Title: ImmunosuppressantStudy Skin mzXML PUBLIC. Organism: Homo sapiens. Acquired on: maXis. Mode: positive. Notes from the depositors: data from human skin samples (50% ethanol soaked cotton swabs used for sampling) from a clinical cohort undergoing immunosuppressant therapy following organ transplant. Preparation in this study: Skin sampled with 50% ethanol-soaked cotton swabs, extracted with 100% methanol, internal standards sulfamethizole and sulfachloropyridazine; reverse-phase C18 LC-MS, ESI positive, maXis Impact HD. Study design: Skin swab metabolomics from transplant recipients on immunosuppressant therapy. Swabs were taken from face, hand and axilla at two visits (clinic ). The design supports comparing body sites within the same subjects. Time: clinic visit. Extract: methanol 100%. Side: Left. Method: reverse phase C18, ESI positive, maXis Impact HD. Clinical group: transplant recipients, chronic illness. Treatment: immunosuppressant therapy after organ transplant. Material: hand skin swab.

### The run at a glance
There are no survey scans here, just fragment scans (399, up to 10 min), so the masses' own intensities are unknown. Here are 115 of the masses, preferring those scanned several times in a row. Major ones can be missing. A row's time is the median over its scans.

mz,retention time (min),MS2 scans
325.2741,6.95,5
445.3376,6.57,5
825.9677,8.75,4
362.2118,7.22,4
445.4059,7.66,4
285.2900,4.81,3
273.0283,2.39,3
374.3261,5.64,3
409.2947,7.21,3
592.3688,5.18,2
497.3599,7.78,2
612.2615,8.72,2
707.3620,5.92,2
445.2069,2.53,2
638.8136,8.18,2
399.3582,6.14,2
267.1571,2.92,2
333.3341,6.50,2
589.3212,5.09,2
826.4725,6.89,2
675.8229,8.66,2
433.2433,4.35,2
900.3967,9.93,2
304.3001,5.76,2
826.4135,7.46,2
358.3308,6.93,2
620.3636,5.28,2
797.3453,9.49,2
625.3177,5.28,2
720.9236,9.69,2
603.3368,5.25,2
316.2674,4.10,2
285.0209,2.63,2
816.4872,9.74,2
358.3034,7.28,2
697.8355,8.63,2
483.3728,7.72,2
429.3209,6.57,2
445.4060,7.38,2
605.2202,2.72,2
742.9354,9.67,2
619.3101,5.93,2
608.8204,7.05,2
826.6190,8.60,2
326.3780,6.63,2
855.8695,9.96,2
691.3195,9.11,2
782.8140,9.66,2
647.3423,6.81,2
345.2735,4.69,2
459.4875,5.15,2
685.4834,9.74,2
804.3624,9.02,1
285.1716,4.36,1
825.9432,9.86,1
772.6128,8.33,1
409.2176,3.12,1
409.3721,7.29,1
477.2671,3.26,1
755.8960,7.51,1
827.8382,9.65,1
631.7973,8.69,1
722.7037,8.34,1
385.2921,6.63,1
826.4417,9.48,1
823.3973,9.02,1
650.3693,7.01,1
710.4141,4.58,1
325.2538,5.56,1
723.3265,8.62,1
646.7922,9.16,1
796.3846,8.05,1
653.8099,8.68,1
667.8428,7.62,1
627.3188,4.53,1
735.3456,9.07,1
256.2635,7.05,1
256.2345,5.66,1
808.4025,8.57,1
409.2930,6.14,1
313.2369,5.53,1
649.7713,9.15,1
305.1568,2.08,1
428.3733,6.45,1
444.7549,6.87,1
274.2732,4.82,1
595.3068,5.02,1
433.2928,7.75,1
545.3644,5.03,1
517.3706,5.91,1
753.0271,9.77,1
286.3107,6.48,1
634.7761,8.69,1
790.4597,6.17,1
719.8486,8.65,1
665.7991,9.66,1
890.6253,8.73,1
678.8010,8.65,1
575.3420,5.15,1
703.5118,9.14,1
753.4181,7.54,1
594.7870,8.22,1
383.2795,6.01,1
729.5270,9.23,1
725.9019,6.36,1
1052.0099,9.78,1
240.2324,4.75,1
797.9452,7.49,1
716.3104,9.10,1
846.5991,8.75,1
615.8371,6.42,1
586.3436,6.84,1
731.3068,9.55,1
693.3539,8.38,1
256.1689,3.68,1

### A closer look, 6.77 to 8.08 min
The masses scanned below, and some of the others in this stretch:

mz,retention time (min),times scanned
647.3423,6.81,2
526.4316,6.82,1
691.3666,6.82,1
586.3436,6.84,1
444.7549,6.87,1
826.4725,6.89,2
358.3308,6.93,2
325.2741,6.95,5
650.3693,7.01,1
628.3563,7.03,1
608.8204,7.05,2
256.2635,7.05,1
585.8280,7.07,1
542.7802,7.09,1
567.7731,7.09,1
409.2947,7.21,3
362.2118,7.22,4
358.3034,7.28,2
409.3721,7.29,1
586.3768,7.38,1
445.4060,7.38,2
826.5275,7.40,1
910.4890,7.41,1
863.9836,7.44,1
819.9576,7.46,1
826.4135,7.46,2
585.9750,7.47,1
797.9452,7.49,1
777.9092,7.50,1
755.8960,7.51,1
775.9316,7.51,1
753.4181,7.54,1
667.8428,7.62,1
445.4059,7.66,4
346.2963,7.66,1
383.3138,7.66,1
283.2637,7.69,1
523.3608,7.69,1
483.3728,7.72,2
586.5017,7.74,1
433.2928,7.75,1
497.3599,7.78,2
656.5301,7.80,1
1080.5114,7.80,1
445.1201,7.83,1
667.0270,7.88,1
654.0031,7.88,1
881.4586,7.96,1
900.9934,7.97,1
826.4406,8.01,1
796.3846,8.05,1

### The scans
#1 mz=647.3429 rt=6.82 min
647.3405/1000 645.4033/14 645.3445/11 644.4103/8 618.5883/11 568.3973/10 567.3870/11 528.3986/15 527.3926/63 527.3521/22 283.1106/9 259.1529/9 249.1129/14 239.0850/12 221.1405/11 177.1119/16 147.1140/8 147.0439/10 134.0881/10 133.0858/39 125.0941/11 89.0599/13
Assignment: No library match. Formula: undetermined. Precursor loses SO3 to 567.3870. Small ions: 89.0599 C4H9O2+. Possible markers: 89.0599 (polyethylene glycol unit).

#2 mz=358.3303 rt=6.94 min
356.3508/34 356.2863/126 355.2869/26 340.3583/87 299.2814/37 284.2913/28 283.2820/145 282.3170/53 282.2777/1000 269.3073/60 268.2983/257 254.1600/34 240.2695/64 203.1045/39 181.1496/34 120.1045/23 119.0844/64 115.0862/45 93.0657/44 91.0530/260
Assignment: Best ion formula, uncertain: C21H44NO3+. This scan alone may not settle the call. Estimated probability 0.86.
Fragment ions:
  240.2695 C16H34N+
  268.2983 C18H38N+ (C3H6O3 lost)
  282.2777 C18H36NO+ (C3H8O2 lost)
  282.3170 C19H40N+ (C2H4O3 lost)

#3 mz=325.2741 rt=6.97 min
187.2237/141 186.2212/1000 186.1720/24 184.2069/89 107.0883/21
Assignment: Best ion formula, uncertain: C20H37O3+. This spectrum alone may not be enough to confirm it. Some main peaks are unassigned, so the spectrum may be mixed.

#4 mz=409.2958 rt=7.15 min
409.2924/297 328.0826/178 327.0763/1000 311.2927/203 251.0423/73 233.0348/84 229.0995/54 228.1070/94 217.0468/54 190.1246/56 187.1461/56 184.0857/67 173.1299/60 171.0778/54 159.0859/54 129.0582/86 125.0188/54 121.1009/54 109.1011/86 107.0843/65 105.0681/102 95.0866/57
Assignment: Best ion formula, uncertain: C24H41O5+. This scan alone may not settle the call. Some main peaks are unassigned, so the spectrum may be mixed.

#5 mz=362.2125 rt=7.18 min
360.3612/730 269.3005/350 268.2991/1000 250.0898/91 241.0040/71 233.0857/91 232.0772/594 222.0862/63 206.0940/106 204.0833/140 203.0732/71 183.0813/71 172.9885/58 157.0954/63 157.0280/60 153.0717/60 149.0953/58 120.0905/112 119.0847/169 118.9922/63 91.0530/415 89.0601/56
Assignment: The ion is C24H28NO2+. This scan alone may not settle the call. Some main peaks are unassigned, so the spectrum may be mixed.

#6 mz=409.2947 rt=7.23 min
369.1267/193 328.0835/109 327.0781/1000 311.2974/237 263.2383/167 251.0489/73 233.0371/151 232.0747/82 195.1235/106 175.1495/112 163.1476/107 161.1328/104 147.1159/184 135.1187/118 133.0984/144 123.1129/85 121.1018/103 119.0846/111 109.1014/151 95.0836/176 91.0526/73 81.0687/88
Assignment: Best ion formula, uncertain: C24H41O5+. This scan alone may not settle the call. Some main peaks are unassigned, so the spectrum may be mixed.

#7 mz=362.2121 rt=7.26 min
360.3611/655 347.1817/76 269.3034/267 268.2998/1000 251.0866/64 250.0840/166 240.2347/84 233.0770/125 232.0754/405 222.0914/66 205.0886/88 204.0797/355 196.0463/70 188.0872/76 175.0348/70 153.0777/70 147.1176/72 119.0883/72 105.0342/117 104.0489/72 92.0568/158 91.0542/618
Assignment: The ion is C24H28NO2+. Another ion of the same compound would help confirm this. Some main peaks are unassigned, so the spectrum may be mixed.

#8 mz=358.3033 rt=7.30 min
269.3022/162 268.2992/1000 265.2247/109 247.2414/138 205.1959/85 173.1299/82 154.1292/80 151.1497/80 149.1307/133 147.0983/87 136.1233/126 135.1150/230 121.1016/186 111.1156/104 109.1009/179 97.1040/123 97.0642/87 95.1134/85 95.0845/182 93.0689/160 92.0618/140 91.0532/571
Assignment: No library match. Formula: undetermined. Small ions: 121.1016 C9H13+, 109.1009 C8H13+.

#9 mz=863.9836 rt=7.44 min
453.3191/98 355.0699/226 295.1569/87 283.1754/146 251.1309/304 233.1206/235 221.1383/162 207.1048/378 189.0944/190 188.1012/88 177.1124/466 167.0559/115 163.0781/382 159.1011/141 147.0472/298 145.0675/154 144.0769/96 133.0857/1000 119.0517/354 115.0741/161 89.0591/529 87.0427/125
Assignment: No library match. Formula: undetermined. Small ions: 89.0591 C4H9O2+. Possible markers: 89.0591 (polyethylene glycol unit).

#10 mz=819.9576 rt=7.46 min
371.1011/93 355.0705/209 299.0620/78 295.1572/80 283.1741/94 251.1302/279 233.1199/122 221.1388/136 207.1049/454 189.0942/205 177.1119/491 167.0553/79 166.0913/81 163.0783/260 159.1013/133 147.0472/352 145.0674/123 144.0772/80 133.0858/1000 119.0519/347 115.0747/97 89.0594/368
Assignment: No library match. Formula: undetermined. Small ions: 89.0594 C4H9O2+. Possible markers: 89.0594 (polyethylene glycol unit).

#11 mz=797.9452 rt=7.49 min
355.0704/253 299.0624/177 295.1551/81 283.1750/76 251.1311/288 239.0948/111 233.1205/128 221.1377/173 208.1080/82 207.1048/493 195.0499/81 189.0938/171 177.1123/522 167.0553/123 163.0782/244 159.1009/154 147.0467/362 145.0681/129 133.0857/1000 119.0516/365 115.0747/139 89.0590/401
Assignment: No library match. Formula: undetermined. Small ions: 89.0590 C4H9O2+. Possible markers: 89.0590 (polyethylene glycol unit).

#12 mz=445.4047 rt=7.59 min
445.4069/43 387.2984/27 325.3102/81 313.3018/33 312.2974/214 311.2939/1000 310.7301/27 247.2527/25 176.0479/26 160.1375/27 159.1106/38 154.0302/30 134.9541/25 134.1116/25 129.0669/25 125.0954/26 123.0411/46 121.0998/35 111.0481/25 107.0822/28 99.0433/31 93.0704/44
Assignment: Best ion formula, uncertain: C30H53O2+. This scan alone may not settle the call. Estimated probability 0.78.
Fragment ions:
  93.0704 C7H9+
  311.2939 C20H39O2+
  325.3102 C21H41O2+
  445.4069 precursor

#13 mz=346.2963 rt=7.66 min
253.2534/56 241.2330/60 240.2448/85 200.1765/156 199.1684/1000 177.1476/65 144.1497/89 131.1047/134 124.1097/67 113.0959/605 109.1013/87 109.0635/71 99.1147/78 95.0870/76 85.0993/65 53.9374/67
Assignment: Best ion formula, uncertain: C19H40NO4+. Estimated probability 0.65.
Structure candidates for C19H36O4 [M+NH4]+, most likely first:
  2-heptanoyloxypentyl heptanoate, CCCCCCC(=O)OCC(CCC)OC(=O)CCCCCC, p=29%
  something else, p=71%
Fragment ions:
  109.1013 C8H13+
  113.0959 C7H13O+
  177.1476 C9H21O3+
  199.1684 C12H23O2+
  253.2534 C17H33O+ (C2H7NO3 lost)

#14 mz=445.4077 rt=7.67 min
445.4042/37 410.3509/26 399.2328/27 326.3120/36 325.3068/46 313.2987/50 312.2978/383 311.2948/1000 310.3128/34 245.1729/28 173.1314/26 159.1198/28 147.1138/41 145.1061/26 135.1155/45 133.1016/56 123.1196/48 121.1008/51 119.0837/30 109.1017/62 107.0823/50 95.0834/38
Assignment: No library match. Formula: undetermined. Small ions: 121.1008 C9H13+, 109.1017 C8H13+.

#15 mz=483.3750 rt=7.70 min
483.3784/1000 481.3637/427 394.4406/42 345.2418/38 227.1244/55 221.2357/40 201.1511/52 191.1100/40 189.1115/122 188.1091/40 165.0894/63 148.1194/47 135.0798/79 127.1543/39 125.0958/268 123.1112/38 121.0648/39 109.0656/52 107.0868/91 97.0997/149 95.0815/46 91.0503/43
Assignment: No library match. Formula: undetermined. Small ions: 109.0656 C7H9O+.

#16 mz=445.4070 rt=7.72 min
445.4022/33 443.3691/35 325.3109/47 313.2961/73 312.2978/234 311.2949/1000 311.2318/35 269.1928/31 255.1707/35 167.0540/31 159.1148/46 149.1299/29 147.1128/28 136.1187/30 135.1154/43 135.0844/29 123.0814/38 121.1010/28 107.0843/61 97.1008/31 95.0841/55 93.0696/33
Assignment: Best ion formula, uncertain: C30H53O2+. This scan alone may not settle the call. Estimated probability 0.72.
Fragment ions:
  311.2949 C20H39O2+
  325.3109 C21H41O2+
  445.4022 precursor

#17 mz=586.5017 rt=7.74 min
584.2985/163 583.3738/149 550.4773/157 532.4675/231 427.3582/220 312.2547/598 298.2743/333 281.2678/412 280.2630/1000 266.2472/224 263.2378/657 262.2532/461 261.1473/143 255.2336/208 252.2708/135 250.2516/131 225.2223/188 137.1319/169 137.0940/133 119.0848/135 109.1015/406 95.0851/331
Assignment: Best ion formula, uncertain: C34H68NO6+. This scan alone may not settle the call. Estimated probability 0.74.
Fragment ions:
  95.0851 C7H11+
  109.1015 C8H13+
  119.0848 C9H11+
  137.1319 C10H17+
  225.2223 C15H29O+
  250.2516 C17H32N+
  255.2336 C16H31O2+
  261.1473 C16H21O3+
  262.2532 C18H32N+
  263.2378 C18H31O+
  266.2472 C17H32NO+
  280.2630 C18H34NO+
  298.2743 C18H36NO2+
  312.2547 C18H34NO3+

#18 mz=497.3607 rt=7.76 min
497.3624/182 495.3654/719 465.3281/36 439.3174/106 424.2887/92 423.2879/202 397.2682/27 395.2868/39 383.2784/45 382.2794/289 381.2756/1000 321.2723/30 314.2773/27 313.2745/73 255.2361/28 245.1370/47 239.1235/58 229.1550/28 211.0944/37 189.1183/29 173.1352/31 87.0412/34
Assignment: Best ion formula, uncertain: C30H50NaO4+. Estimated probability 0.53.
Fragment ions:
  313.2745 C19H37O3+
  381.2756 C24H38NaO2+
  423.2879 C26H40NaO3+ (C4H10O lost)
  439.3174 C27H44NaO3+ (C3H6O lost)
  497.3624 precursor

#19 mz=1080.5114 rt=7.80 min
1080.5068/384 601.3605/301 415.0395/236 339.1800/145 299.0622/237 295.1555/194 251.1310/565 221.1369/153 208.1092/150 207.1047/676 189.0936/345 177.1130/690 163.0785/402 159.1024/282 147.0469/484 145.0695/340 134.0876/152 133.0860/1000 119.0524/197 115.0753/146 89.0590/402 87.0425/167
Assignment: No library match. Formula: undetermined. Small ions: 159.1024 C8H15O3+, 89.0590 C4H9O2+. Possible markers: 89.0590 (polyethylene glycol unit).

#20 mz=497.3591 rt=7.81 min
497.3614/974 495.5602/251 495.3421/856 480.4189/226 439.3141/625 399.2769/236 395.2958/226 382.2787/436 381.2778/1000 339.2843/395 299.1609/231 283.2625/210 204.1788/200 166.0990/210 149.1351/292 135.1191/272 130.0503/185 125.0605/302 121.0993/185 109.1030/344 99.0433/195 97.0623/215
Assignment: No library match. Ranked ion formulas (unconfirmed): C27H49N2O6+ 0.10. Small ions: 130.0503 C5H8NO3+, 125.0605 C7H9O2+.

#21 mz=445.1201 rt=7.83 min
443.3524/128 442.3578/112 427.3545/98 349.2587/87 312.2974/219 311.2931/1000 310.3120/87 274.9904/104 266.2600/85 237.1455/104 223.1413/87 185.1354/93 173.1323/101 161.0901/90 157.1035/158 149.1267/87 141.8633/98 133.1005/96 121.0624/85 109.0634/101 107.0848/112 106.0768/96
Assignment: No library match. Formula: undetermined. Small ions: 173.1323 C13H17+, 107.0848 C8H11+.

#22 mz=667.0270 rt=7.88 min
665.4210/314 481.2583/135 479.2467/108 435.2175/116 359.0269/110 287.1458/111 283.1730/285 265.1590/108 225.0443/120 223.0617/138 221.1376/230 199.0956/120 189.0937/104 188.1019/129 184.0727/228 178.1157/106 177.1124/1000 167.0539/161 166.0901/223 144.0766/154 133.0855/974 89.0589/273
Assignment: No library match. Formula: undetermined. Small ions: 89.0589 C4H9O2+. Possible markers: 89.0589 (polyethylene glycol unit).

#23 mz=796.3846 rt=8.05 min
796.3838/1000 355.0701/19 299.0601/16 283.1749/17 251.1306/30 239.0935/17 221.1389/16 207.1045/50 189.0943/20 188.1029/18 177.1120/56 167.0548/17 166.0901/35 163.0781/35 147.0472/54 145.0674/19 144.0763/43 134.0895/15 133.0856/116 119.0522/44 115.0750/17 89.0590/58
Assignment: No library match. Formula: undetermined. Small ions: 144.0763 C5H10N3O2+, 89.0590 C4H9O2+. Possible markers: 89.0590 (polyethylene glycol unit).

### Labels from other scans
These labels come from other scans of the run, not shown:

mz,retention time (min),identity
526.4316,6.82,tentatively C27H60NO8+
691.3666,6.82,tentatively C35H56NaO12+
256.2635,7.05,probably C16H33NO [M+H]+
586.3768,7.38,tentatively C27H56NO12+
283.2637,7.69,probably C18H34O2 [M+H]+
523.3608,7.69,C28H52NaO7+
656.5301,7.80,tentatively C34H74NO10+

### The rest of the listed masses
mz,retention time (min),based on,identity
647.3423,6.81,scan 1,no label
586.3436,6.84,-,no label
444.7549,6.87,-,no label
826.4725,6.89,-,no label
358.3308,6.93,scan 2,tentatively C21H44NO3+
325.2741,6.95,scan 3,tentatively C20H37O3+ (the spectrum may be mixed)
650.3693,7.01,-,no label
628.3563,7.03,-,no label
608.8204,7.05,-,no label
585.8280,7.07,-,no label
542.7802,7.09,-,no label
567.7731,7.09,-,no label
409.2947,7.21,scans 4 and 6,tentatively C24H41O5+ (the spectrum may be mixed)
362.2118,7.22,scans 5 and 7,probably C24H28NO2+ (the spectrum may be mixed)
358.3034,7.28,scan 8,no label
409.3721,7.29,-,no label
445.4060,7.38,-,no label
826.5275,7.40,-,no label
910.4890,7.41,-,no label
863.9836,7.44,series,"likely an ethoxylated polymer, in a series with steps of C2H4O"
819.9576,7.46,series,"likely an ethoxylated polymer, in a series with steps of C2H4O"
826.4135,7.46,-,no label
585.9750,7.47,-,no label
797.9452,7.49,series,"likely an ethoxylated polymer, in a series with steps of C2H4O"
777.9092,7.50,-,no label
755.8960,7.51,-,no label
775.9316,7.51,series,"likely an ethoxylated polymer, in a series with steps of C2H4O"
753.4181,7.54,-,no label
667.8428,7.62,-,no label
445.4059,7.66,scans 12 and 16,tentatively C30H53O2+
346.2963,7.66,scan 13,tentatively C19H40NO4+
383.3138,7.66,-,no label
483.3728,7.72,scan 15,no label
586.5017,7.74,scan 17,tentatively C34H68NO6+
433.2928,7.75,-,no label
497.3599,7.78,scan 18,tentatively C30H50NaO4+
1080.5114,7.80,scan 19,no label
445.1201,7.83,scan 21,no label
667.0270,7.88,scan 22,no label
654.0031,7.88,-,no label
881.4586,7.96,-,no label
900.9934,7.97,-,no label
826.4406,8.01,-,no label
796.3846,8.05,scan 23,no label